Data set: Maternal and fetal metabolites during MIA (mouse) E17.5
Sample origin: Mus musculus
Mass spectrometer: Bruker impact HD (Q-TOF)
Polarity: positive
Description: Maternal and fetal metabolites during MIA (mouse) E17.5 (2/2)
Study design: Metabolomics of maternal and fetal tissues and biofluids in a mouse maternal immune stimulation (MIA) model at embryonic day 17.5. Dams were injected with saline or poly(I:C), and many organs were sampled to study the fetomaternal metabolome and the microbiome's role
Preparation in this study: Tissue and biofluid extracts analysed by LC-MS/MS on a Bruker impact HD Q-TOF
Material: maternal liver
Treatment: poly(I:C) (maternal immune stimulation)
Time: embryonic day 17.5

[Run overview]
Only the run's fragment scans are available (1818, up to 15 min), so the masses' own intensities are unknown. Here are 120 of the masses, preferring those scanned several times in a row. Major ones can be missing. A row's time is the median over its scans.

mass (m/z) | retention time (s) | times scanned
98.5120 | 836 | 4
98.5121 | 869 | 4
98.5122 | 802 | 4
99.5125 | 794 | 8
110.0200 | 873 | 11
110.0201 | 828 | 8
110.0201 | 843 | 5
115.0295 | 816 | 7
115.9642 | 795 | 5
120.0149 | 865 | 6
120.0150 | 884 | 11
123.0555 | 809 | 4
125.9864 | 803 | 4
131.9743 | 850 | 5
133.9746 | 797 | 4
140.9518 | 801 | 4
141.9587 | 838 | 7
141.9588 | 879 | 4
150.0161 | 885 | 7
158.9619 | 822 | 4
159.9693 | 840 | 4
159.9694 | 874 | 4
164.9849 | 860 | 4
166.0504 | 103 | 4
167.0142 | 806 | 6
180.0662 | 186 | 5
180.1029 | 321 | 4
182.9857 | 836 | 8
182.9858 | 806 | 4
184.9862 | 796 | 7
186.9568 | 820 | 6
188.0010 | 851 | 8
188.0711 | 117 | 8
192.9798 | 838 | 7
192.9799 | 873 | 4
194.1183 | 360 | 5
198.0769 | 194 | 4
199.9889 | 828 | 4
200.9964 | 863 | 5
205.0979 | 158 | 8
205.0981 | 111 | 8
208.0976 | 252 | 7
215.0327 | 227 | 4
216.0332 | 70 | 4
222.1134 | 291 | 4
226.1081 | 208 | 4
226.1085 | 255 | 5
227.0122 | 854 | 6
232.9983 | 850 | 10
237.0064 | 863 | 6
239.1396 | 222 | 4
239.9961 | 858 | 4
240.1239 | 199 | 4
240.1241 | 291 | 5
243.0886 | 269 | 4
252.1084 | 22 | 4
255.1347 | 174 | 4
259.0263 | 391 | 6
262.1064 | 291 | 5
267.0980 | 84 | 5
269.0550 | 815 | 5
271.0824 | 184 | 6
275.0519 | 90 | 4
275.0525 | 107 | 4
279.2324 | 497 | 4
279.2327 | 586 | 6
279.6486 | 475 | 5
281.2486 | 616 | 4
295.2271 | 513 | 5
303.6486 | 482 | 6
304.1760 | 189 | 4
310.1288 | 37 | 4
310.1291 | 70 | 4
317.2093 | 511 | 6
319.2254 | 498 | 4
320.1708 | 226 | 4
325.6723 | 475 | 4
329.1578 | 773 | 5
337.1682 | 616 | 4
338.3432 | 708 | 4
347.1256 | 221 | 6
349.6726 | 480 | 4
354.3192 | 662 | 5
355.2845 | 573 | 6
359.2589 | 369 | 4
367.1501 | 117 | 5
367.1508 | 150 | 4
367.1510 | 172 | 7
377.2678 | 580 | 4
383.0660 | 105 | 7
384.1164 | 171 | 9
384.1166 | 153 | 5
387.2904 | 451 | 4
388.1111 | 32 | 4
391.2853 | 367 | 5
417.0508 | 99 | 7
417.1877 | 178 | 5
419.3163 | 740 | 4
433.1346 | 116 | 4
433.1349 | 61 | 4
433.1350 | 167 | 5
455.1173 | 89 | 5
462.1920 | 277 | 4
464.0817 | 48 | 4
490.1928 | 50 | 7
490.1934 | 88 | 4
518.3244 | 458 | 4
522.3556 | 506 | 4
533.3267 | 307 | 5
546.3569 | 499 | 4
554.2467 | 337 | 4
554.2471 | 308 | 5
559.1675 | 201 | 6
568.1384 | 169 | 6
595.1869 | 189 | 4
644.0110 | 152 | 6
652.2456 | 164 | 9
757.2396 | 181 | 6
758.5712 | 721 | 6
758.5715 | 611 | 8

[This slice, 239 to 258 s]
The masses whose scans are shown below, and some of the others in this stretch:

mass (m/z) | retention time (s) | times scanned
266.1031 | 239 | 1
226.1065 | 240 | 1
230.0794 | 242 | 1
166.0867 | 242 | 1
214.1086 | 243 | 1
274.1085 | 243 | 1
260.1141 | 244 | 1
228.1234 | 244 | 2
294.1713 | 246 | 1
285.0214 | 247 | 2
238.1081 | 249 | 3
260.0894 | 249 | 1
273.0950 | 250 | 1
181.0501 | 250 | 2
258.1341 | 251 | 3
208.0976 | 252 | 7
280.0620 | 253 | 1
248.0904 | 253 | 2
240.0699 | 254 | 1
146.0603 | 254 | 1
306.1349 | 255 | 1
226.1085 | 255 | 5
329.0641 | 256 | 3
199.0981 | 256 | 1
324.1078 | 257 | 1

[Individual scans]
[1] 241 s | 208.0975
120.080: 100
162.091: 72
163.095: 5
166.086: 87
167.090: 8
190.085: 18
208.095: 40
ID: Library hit: N-acetylphenylalanine; C11H13NO3; [M+H]+; CC(=O)NC(Cc1ccccc1)C(=O)O.
Annotated peaks: 208.095 C11H14NO3+ precursor | 190.085 C11H12NO2+ (H2O lost) | 166.086 C9H12NO2+ (C2H2O lost) | 162.091 C10H12NO+ (CH2O2 lost) | 120.080 C8H10N+ phenylalanine immonium

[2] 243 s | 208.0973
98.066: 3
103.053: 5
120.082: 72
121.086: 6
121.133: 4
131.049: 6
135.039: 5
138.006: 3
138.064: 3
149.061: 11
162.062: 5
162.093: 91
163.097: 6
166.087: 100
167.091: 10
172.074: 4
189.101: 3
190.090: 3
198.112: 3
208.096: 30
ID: [M+H]+, C11H13NO3, CC(=O)NC(Cc1ccccc1)C(=O)O, N-acetylphenylalanine [level 2] A positional isomer or stereoisomer could give the same spectrum. (Carboxylic acids and derivatives).
Annotated peaks: 208.096 C11H14NO3+ precursor | 166.087 C9H12NO2+ (C2H2O lost) | 162.093 C10H12NO+ (CH2O2 lost) | 149.061 C9H9O2+ from *C(Cc1ccccc1)C(=O)O | 131.049 C9H7O+ (C2H7NO2 lost) | 120.082 C8H10N+ phenylalanine immonium | 103.053 C8H7+

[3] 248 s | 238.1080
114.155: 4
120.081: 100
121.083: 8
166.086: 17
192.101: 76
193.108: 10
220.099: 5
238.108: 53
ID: Tentatively N-lactoyl-phenylalanine, CC(O)C(=O)NC(Cc1ccccc1)C(=O)O (C12H15NO4, [M+H]+). Likely class: Carboxylic acids and derivatives.
Annotated peaks: 238.108 C12H16NO4+ precursor | 192.101 C11H14NO2+ (CH2O2 lost) | 166.086 C9H12NO2+ (C3H4O2 lost) | 120.081 C8H10N+
Structure candidates for C12H15NO4 [M+H]+, most likely first: N-lactoyl-phenylalanine, CC(O)C(=O)NC(Cc1ccccc1)C(=O)O (0.59) | 3-hydroxypropionyl phenylalanine, O=C(CCO)NC(Cc1ccccc1)C(=O)O (0.07) | other (0.34)

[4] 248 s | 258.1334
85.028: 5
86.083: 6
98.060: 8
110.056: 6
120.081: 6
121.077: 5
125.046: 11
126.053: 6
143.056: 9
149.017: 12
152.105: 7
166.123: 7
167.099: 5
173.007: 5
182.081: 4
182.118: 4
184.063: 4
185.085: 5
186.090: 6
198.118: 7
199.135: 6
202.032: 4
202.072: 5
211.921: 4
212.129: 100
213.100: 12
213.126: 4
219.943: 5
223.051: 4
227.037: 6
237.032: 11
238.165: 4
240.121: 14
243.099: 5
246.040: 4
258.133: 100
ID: Ion C12H20NO5+, likely [M+H]+ of C12H19NO5; structure open.
Annotated peaks: 258.133 C12H20NO5+ precursor | 212.129 C11H18NO3+ (CH2O2 lost) | 202.072 C8H12NO5+ (C4H8 lost) | 182.118 C10H16NO2+ (C2H4O3 lost) | 182.081 C9H12NO3+ (C3H8O2 lost) | 166.123 C10H16NO+ (C2H4O4 lost) | 125.046 C3H9O5+ | 120.081 C8H10N+ | 98.060 C5H8NO+ | 85.028 C4H5O2+

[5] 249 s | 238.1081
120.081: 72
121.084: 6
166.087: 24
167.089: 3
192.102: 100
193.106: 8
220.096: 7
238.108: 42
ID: Tentatively N-lactoyl-phenylalanine, CC(O)C(=O)NC(Cc1ccccc1)C(=O)O (C12H15NO4, [M+H]+). Likely class: Carboxylic acids and derivatives.
Annotated peaks: 238.108 C12H16NO4+ precursor | 220.096 C12H14NO3+ (H2O lost) | 192.102 C11H14NO2+ (CH2O2 lost) | 166.087 C9H12NO2+ (C3H4O2 lost) | 120.081 C8H10N+
Structure candidates for C12H15NO4 [M+H]+, most likely first: N-lactoyl-phenylalanine, CC(O)C(=O)NC(Cc1ccccc1)C(=O)O (0.61) | 3-hydroxypropionyl phenylalanine, O=C(CCO)NC(Cc1ccccc1)C(=O)O (0.07) | other (0.32)

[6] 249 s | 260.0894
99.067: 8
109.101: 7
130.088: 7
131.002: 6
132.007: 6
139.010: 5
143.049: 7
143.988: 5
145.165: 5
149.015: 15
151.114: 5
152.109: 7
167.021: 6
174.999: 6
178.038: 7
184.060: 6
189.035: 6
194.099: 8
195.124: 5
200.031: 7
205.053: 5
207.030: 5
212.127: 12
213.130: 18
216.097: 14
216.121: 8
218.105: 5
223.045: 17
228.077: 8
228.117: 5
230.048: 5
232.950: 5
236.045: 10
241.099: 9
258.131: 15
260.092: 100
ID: Comes out with scan 3, and the two masses fit one molecule, C12H15NO4, as [M+H]+ there and [M+Na]+ here. The ion is then C12H15NNaO4+.

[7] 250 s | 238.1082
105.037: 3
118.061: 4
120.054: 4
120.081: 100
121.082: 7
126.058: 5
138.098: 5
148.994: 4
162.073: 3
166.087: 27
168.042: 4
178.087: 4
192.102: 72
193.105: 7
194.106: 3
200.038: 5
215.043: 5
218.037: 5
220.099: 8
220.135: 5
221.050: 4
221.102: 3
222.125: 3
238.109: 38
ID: Tentatively N-lactoyl-phenylalanine, CC(O)C(=O)NC(Cc1ccccc1)C(=O)O (C12H15NO4, [M+H]+).
Annotated peaks: 238.109 C12H16NO4+ precursor | 220.099 C12H14NO3+ (H2O lost) | 192.102 C11H14NO2+ (CH2O2 lost) | 166.087 C9H12NO2+ (C3H4O2 lost) | 120.081 C8H10N+
Structure candidates for C12H15NO4 [M+H]+, most likely first: N-lactoyl-phenylalanine, CC(O)C(=O)NC(Cc1ccccc1)C(=O)O (0.58) | 3-hydroxypropionyl phenylalanine, O=C(CCO)NC(Cc1ccccc1)C(=O)O (0.07) | other (0.35)

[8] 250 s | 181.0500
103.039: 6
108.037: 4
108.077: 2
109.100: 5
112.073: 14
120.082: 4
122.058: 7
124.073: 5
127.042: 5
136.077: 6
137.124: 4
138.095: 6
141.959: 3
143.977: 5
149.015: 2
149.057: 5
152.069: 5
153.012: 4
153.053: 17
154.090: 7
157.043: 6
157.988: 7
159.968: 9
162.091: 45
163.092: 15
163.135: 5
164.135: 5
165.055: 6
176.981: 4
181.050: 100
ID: Ion formula probably C9H9O4+. This spectrum alone may not be enough to confirm it.

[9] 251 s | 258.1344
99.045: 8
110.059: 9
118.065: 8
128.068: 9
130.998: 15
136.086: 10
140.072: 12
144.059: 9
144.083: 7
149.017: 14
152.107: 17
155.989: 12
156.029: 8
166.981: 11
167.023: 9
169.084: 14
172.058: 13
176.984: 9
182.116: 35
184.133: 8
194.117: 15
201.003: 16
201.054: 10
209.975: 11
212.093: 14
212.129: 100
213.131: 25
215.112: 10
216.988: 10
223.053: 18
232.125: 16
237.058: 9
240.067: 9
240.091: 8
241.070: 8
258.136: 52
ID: Ion formula probably C12H20NO5+.

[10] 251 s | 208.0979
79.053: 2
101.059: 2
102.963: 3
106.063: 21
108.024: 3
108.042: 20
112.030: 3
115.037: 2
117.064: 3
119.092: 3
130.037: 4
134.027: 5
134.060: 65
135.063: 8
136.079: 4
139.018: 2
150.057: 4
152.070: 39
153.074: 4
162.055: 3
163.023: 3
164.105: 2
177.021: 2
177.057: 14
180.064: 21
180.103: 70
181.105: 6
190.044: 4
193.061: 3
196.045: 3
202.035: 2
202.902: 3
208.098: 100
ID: Ion formula probably C11H14NO3+. Another ion of the same compound would help confirm this.
Annotated peaks: 208.098 C11H14NO3+ precursor | 180.103 C10H14NO2+ (CO lost) | 152.070 C8H10NO2+ (C3H4O lost) | 134.060 C8H8NO+ (C3H6O2 lost)

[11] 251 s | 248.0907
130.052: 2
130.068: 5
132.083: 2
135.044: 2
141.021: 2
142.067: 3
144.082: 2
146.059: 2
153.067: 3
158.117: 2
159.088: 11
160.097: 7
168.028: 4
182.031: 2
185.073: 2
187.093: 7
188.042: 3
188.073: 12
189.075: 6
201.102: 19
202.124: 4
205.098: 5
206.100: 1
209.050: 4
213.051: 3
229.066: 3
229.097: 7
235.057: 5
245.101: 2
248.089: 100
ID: Ion formula C11H15NNaO4+; adduct and structure open. Another ion of the same compound would help confirm this.

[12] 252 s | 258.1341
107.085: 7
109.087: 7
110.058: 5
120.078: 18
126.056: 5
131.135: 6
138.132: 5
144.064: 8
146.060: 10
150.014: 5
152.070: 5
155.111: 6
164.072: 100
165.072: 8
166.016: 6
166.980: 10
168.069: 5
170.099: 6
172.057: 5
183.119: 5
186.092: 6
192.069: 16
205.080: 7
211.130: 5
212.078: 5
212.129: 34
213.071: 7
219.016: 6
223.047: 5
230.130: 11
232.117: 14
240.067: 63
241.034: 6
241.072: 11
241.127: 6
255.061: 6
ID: Ion formula probably C12H20NO5+.
Annotated peaks: 232.117 C10H18NO5+ (C2H2 lost) | 212.129 C11H18NO3+ (CH2O2 lost) | 186.092 C12H12NO+ | 164.072 C9H10NO2+ | 152.070 C8H10NO2+ | 146.060 C9H8NO+ | 126.056 C6H8NO2+ | 107.085 C8H11+

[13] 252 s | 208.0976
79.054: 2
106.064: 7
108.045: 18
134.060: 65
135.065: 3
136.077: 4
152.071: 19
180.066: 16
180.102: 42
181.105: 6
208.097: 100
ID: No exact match. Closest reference: 3-[5-acetyl-4-(carboxymethyl)-1H-pyrrol-3-yl]propanoic acid, CC(=O)c1[nH]cc(CCC(=O)O)c1CC(=O)O ([M+H-H2O]+ 222.0761), shifted by -13.9793 (+H2 -O). Ion formula C11H14NO3+. The scaffold is a hypothesis.
Annotated peaks: 208.097 C11H14NO3+ precursor | 180.102 C10H14NO2+ (CO lost) | 180.066 C9H10NO3+ (C2H4 lost) | 152.071 C8H10NO2+ (C3H4O lost) | 136.077 C8H10NO+ (C3H4O2 lost) | 134.060 C8H8NO+ (C3H6O2 lost) | 79.054 C6H7+

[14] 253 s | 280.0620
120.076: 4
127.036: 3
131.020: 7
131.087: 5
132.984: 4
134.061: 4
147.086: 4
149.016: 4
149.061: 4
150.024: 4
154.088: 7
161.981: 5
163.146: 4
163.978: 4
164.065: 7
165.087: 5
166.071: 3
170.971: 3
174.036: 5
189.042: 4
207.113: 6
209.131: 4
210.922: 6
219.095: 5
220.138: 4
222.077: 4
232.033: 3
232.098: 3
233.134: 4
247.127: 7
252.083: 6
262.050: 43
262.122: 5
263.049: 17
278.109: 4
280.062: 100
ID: Ion formula probably C11H15NNaO4S+. Another ion of the same compound would help confirm this.
Annotated peaks: 280.062 C11H15NNaO4S+ precursor | 262.050 C11H13NNaO3S+ (H2O lost) | 222.077 C11H12NO4+ | 163.978 C5H3NNaO2S+ | 149.061 C9H9O2+ | 134.061 C8H8NO+ | 131.087 C10H11+ | 127.036 C4H8NaO3+

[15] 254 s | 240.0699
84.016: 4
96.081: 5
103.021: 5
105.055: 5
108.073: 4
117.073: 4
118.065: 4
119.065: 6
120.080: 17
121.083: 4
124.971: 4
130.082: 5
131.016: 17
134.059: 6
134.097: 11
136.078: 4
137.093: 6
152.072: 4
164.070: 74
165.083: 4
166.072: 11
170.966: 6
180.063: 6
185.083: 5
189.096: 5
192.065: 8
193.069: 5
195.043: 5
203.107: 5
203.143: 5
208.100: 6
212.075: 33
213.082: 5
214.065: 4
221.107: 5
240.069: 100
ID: Candidate ion formulas, none certain: C11H14NO3S+, score 0.43. Losses from the precursor: CO to 212.075. Small ions: 134.097 C9H12N+, 118.065 C8H8N+, 96.081 C6H10N+.

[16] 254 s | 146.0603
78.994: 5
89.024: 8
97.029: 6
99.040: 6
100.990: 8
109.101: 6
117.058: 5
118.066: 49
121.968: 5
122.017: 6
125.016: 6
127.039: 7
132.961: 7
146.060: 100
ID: Ion formula C9H8NO+; adduct and structure open.

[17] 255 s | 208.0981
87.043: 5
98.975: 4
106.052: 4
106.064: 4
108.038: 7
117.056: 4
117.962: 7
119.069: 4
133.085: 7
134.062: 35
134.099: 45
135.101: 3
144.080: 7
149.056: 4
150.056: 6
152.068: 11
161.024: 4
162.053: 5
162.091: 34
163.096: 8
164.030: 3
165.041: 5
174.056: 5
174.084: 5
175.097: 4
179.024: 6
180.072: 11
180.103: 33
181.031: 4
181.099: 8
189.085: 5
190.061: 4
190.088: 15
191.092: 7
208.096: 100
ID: Ion C11H14NO3+, likely [M+H]+ of C11H13NO3; structure open.

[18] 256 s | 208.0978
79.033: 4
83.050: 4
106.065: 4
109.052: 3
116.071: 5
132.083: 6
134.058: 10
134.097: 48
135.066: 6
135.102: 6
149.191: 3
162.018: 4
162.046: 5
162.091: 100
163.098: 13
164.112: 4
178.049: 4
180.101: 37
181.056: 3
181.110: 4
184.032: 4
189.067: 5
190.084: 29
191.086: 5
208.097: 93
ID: Ion C11H14NO3+, likely [M+H]+ of C11H13NO3; structure open.
Annotated peaks: 208.097 C11H14NO3+ precursor | 180.101 C10H14NO2+ (CO lost) | 178.049 C9H8NO3+ (C2H6 lost) | 162.091 C10H12NO+ (CH2O2 lost) | 134.097 C9H12N+ (C2H2O3 lost) | 116.071 C5H10NO2+ (C6H4O lost)

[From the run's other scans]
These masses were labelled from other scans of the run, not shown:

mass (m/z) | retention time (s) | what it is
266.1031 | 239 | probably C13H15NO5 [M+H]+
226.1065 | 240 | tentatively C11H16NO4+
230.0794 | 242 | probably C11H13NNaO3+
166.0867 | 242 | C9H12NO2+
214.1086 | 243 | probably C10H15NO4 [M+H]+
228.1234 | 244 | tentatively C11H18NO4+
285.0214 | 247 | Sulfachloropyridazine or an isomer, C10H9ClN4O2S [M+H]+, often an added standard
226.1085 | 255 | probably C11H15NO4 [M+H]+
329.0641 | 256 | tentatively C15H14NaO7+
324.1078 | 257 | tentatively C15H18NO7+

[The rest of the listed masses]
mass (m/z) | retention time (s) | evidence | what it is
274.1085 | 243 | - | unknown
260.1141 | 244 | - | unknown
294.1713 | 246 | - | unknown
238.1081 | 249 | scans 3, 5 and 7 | tentatively N-lactoyl-phenylalanine, C12H15NO4 [M+H]+
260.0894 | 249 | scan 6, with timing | probably [M+Na]+ of the molecule that gives 238.1081 (tentatively N-lactoyl-phenylalanine)
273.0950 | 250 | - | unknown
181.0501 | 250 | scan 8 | tentatively C9H9O4+
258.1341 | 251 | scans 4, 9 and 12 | probably C12H19NO5 [M+H]+
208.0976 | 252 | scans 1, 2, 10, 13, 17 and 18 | putatively N-acetylphenylalanine, C11H13NO3 [M+H]+
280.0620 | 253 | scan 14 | tentatively C11H15NNaO4S+
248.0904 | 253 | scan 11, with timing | probably [M+Na]+ of the molecule that gives 226.1085 (C11H15NO4)
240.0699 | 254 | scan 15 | unknown
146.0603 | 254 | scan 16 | probably C9H8NO+
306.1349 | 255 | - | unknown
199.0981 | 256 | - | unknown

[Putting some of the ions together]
- At 249 s, 2 masses probably come from one molecule, tentatively N-lactoyl-phenylalanine (C12H15NO4): 238.1081 [M+H]+ and 260.0894 [M+Na]+.
- At 255 s, 2 masses probably come from one molecule, C11H15NO4: 226.1085 [M+H]+ and 248.0904 [M+Na]+.